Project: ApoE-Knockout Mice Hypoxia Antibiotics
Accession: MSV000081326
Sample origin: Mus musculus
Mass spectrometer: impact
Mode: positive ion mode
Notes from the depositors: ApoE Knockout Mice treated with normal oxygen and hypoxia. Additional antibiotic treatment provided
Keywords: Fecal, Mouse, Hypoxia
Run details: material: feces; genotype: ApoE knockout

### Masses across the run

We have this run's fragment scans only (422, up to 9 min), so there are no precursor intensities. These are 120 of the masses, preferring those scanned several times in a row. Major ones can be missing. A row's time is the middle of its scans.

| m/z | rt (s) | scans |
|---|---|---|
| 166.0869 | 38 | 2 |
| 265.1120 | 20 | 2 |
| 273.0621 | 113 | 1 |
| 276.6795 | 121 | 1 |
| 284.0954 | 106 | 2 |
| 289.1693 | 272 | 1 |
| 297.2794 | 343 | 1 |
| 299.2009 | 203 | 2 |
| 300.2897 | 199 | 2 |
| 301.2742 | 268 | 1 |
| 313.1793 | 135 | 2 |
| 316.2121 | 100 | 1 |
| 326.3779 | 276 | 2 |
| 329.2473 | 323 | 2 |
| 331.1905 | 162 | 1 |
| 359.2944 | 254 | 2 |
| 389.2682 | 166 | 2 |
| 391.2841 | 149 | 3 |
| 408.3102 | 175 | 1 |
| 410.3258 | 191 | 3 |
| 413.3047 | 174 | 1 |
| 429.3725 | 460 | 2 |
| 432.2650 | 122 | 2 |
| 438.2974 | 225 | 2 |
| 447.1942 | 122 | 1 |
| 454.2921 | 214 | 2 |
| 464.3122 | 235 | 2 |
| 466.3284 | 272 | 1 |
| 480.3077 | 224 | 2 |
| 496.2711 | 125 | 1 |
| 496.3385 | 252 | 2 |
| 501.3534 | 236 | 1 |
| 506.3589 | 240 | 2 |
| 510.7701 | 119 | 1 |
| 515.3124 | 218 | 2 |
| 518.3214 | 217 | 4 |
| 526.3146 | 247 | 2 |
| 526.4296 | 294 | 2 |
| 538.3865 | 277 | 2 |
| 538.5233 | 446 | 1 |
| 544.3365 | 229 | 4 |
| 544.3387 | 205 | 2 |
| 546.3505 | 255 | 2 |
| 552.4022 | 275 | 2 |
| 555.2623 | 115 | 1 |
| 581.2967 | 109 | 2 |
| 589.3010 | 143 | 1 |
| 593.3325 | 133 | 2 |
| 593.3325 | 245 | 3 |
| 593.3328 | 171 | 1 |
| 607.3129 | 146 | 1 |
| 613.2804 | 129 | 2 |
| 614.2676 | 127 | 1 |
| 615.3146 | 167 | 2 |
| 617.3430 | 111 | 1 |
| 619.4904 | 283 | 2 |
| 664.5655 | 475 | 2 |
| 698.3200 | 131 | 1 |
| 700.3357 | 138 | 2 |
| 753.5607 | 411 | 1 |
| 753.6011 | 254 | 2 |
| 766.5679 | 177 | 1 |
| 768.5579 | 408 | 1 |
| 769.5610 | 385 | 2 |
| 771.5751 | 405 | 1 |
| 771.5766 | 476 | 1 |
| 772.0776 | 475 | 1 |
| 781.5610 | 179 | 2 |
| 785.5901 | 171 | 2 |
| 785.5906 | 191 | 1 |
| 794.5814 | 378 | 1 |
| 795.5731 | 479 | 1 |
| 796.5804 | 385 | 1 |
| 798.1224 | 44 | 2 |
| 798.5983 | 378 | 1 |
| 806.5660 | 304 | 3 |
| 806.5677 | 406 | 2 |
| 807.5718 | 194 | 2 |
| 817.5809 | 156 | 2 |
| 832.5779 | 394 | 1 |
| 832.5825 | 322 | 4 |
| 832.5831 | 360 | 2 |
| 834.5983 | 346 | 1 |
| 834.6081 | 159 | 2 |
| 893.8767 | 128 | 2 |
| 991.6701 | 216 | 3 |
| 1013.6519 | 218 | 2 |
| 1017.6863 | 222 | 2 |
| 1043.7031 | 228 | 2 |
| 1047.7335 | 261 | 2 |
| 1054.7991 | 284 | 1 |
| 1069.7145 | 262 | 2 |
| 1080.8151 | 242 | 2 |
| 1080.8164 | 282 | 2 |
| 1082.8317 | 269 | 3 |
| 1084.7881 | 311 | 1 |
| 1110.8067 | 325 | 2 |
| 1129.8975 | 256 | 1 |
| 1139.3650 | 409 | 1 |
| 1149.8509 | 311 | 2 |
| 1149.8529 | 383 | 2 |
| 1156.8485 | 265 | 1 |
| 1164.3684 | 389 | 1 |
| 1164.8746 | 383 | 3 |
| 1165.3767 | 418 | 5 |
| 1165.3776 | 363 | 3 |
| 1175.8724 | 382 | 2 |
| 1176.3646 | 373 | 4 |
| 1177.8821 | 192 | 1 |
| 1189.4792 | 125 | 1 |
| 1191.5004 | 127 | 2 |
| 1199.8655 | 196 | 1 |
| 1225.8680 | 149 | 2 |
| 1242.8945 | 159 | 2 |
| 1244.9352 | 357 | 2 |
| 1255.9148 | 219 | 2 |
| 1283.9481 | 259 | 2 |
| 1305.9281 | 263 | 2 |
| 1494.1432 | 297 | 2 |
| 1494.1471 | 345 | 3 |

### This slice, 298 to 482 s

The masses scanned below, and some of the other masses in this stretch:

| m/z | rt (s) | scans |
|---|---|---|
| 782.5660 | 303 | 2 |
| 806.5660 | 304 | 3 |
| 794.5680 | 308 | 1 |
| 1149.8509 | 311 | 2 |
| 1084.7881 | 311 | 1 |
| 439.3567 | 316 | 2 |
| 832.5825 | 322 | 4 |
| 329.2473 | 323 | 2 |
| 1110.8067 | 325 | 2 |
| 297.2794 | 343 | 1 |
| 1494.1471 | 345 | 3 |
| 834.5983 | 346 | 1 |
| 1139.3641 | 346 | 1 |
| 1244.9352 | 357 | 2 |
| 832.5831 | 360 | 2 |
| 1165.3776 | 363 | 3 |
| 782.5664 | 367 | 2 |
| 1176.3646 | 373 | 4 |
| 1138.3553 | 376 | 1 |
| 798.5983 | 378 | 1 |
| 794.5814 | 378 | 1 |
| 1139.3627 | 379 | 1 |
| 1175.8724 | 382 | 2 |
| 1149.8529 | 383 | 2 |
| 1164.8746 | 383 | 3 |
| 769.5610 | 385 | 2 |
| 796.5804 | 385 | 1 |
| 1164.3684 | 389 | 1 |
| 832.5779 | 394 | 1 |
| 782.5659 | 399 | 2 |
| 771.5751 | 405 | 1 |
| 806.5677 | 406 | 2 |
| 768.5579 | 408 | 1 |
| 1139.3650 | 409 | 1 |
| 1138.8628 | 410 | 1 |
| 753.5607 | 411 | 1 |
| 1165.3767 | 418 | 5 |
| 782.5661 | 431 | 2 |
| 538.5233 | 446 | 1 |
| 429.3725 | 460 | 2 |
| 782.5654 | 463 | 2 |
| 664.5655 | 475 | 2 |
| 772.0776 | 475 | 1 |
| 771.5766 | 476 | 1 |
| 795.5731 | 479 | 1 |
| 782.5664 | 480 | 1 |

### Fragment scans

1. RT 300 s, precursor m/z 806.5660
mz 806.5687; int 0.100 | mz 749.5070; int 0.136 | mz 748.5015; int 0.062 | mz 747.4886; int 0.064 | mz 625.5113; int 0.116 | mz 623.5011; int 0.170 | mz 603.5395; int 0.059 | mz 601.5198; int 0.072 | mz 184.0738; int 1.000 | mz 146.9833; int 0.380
Likely formula C46H80NO8P ([M+H]+, ion C46H81NO8P+). Estimated probability 0.92. Class: Glycerophospholipids.
Peak assignments: 146.9833 C4H4O4P+; 601.5198 C39H69O4+; 806.5687 precursor

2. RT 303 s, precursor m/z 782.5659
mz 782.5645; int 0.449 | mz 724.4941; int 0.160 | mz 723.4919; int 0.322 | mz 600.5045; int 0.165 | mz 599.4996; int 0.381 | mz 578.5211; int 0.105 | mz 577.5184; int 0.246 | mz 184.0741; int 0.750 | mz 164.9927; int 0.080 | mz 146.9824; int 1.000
The ion is C42H82NNaO8P+. Estimated probability 1.00. Class: Glycerophospholipids.
Peak assignments: 146.9824 C2H5NaO4P+; 164.9927 C2H7NaO5P+; 599.4996 C37H68NaO4+; 723.4919 C39H73NaO8P+ (loss of C3H9N); 782.5645 precursor

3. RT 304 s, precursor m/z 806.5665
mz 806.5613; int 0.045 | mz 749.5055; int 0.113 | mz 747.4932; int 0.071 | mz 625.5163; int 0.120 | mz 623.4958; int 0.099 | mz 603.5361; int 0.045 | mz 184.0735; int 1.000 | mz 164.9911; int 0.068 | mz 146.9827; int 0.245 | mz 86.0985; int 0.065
Likely formula C46H80NO8P ([M+H]+, ion C46H81NO8P+). Estimated probability 0.92. Class: Glycerophospholipids.
Peak assignments: 603.5361 C39H71O4+; 747.4932 C43H72O8P+ (loss of C3H9N); 806.5613 precursor

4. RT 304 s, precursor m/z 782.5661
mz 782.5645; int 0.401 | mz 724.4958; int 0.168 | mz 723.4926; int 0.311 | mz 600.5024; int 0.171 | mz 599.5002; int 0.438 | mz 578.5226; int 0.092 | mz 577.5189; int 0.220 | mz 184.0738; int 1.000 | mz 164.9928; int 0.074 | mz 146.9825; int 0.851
The ion is C42H82NNaO8P+. Estimated probability 1.00. Class: Glycerophospholipids.
Peak assignments: 146.9825 C2H5NaO4P+; 164.9928 C2H7NaO5P+; 599.5002 C37H68NaO4+; 723.4926 C39H73NaO8P+ (loss of C3H9N); 782.5645 precursor

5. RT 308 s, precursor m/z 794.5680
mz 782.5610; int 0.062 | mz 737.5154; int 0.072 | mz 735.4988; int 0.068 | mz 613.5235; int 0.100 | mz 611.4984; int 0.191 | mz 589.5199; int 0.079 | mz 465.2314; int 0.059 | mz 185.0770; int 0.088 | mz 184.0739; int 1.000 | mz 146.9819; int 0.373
Likely formula C45H80NO8P ([M+H]+, ion C45H81NO8P+). Estimated probability 0.91. Class: Glycerophospholipids. A better scan would help confirm this.
Peak assignments: 589.5199 C38H69O4+; 613.5235 C43H67NO+•; 735.4988 C42H72O8P+ (loss of C3H9N)

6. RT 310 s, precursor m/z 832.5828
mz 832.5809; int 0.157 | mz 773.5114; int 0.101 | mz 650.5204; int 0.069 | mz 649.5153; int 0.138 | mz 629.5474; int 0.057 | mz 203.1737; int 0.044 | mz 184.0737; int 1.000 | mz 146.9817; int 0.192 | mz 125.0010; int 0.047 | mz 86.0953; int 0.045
Best ion formula, uncertain: C46H84NNaO8P+. Estimated probability 0.61. Class: Glycerophospholipids.
Peak assignments: 146.9817 C2H5NaO4P+; 773.5114 C43H75NaO8P+ (loss of C3H9N); 832.5809 precursor

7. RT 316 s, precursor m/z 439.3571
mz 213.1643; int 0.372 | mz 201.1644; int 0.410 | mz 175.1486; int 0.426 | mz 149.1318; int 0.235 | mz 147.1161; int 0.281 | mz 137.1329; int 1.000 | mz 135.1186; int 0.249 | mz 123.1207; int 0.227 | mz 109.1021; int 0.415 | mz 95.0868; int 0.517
The ion is C30H47O2+. Estimated probability 1.00. Class: Prenol lipids.
Chance of each structure for C30H48O3 [M+H-H2O]+: 20% Betulinic Acid, C=C(C)C1CCC2(C(=O)O)CCC3(C)C(CCC4C5(C)CCC(O)C(C)(C)C5CCC43C)C12; 80% other
Peak assignments: 109.1021 C8H13+; 137.1329 C10H17+; 147.1161 C11H15+; 149.1318 C11H17+; 175.1486 C13H19+; 201.1644 C15H21+; 213.1643 C16H21+

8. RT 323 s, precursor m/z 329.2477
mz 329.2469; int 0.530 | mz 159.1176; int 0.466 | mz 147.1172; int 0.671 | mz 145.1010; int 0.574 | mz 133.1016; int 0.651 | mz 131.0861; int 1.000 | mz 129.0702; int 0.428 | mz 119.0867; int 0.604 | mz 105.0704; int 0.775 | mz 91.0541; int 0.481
The ion is C22H33O2+. Estimated probability 1.00.
Peak assignments: 91.0541 C7H7+; 105.0704 C8H9+; 129.0702 C10H9+; 131.0861 C10H11+; 133.1016 C10H13+; 145.1010 C11H13+; 147.1172 C11H15+; 159.1176 C12H15+; 329.2469 precursor

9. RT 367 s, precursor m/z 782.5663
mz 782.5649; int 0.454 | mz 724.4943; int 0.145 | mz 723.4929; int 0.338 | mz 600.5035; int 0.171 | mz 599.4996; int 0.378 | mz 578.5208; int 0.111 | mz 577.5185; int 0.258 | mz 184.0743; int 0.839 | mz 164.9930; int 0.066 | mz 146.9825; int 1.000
The ion is C42H82NNaO8P+. Estimated probability 1.00. Class: Glycerophospholipids.
Peak assignments: 146.9825 C2H5NaO4P+; 164.9930 C2H7NaO5P+; 599.4996 C37H68NaO4+; 723.4929 C39H73NaO8P+ (loss of C3H9N); 782.5649 precursor

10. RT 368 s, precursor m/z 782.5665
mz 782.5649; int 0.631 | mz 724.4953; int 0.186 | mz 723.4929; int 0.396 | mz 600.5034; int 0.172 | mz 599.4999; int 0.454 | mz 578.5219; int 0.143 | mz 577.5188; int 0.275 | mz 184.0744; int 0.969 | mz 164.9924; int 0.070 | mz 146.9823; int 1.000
The ion is C42H82NNaO8P+. Estimated probability 1.00. Class: Glycerophospholipids.
Peak assignments: 146.9823 C2H5NaO4P+; 164.9924 C2H7NaO5P+; 599.4999 C37H68NaO4+; 723.4929 C39H73NaO8P+ (loss of C3H9N); 782.5649 precursor

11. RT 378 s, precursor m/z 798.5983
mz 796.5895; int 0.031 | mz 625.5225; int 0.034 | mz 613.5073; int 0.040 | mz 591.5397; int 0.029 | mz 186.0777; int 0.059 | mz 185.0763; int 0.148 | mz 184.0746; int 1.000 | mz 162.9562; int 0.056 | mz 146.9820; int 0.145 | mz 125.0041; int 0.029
The ion is C45H85NO8P+.

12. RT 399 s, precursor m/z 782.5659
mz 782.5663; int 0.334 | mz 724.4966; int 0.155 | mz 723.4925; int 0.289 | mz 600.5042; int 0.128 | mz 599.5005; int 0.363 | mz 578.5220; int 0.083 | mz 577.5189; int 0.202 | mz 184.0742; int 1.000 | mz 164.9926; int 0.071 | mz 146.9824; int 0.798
The ion is C42H82NNaO8P+. Estimated probability 1.00. Class: Glycerophospholipids.
Peak assignments: 146.9824 C2H5NaO4P+; 164.9926 C2H7NaO5P+; 723.4925 C39H73NaO8P+ (loss of C3H9N); 782.5663 precursor

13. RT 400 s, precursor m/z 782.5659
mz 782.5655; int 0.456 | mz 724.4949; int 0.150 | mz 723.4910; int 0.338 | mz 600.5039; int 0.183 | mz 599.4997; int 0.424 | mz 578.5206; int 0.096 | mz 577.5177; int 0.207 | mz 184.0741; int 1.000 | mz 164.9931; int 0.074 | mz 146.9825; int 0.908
The ion is C42H82NNaO8P+. Estimated probability 0.97. Class: Glycerophospholipids.
Peak assignments: 146.9825 C2H5NaO4P+; 164.9931 C2H7NaO5P+; 599.4997 C37H68NaO4+; 723.4910 C39H73NaO8P+ (loss of C3H9N); 782.5655 precursor

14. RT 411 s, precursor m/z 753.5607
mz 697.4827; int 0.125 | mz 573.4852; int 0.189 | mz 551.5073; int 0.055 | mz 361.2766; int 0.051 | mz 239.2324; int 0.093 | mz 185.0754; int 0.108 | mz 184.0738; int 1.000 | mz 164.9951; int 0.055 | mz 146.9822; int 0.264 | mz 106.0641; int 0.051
Best ion formula, uncertain: C43H79NO7P+.

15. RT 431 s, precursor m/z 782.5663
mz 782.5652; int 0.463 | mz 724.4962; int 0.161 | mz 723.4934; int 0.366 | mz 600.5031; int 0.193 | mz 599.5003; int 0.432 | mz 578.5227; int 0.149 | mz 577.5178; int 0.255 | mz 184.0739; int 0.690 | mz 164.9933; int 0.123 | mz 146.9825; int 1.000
Likely formula C42H82NO8P ([M+Na]+, ion C42H82NNaO8P+). Estimated probability 0.96. Class: Glycerophospholipids.
Peak assignments: 146.9825 C2H5NaO4P+; 164.9933 C2H7NaO5P+; 723.4934 C39H73NaO8P+ (loss of C3H9N); 782.5652 precursor

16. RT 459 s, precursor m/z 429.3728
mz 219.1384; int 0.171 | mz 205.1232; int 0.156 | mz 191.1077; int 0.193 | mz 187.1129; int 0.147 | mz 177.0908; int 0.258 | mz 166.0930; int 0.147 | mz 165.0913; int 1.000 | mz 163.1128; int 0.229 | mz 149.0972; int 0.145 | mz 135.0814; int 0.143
The ion is C29H49O2+. Estimated probability 0.97.
Peak assignments: 135.0814 C9H11O+; 163.1128 C11H15O+; 165.0913 C10H13O2+; 177.0908 C11H13O2+; 191.1077 C12H15O2+; 205.1232 C13H17O2+; 219.1384 C14H19O2+

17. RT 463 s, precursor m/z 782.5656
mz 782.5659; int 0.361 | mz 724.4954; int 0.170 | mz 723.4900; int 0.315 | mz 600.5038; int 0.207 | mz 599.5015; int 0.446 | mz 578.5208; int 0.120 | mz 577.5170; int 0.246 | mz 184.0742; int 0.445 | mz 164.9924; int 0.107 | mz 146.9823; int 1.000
Likely formula C42H82NO8P ([M+Na]+, ion C42H82NNaO8P+). Estimated probability 0.96. Class: Glycerophospholipids.
Peak assignments: 146.9823 C2H5NaO4P+; 164.9924 C2H7NaO5P+; 723.4900 C39H73NaO8P+ (loss of C3H9N); 782.5659 precursor

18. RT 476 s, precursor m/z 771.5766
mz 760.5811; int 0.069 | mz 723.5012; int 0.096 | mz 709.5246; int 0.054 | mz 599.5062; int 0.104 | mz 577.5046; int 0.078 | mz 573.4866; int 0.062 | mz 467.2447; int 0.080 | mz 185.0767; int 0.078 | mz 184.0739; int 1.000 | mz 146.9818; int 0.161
Best ion formula, uncertain: C43H81NO8P+. The selected precursor is its M+1 isotope peak. Estimated probability 0.56.

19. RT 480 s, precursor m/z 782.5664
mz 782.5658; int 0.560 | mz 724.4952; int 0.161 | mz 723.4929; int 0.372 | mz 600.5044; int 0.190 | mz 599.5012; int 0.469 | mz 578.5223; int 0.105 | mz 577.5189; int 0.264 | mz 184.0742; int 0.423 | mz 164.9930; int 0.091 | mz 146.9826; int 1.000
The ion is C42H82NNaO8P+. Estimated probability 1.00. Class: Glycerophospholipids.
Peak assignments: 146.9826 C2H5NaO4P+; 164.9930 C2H7NaO5P+; 723.4929 C39H73NaO8P+ (loss of C3H9N); 782.5658 precursor

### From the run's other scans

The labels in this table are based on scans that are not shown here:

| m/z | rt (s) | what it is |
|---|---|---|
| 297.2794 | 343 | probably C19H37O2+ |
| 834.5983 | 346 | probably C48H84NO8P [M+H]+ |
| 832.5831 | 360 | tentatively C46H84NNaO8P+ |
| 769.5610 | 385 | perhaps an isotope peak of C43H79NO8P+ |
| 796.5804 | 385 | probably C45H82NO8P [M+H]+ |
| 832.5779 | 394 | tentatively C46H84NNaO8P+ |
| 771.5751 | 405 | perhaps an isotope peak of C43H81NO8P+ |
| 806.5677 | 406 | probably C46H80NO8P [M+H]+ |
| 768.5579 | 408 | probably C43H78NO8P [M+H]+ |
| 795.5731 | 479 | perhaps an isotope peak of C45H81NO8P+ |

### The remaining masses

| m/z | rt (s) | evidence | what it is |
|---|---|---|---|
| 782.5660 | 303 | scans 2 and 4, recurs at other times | C42H82NNaO8P+ (perhaps background, or a peak's tail) |
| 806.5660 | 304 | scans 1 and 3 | probably C46H80NO8P [M+H]+ |
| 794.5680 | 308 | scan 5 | probably C45H80NO8P [M+H]+ |
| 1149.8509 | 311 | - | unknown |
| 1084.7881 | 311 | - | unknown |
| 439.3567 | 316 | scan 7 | C30H47O2+ |
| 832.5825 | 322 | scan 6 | tentatively C46H84NNaO8P+ |
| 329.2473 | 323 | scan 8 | C22H33O2+ |
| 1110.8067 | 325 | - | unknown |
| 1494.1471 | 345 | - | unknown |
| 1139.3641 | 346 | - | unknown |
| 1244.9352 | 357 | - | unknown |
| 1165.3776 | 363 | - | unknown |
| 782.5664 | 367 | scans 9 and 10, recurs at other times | C42H82NNaO8P+ (perhaps background, or a peak's tail) |
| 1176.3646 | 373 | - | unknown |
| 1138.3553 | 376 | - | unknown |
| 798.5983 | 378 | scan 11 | probably C45H85NO8P+ |
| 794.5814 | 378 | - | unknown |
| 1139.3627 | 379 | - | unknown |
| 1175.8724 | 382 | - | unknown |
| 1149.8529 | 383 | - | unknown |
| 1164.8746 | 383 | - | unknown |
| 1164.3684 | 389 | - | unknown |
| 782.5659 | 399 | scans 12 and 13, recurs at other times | C42H82NNaO8P+ (perhaps background, or a peak's tail) |
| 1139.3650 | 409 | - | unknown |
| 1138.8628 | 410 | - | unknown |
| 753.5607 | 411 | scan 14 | perhaps an isotope peak of C43H79NO7P+ |
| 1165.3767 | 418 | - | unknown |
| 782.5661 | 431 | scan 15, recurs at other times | probably C42H82NO8P [M+Na]+ (perhaps background, or a peak's tail) |
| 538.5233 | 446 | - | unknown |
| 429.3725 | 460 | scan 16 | C29H49O2+ |
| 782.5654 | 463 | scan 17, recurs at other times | probably C42H82NO8P [M+Na]+ (perhaps background, or a peak's tail) |
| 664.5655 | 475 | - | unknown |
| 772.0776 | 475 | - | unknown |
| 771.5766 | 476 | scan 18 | perhaps an isotope peak of C43H81NO8P+ |
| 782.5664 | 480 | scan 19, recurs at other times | C42H82NNaO8P+ (perhaps background, or a peak's tail) |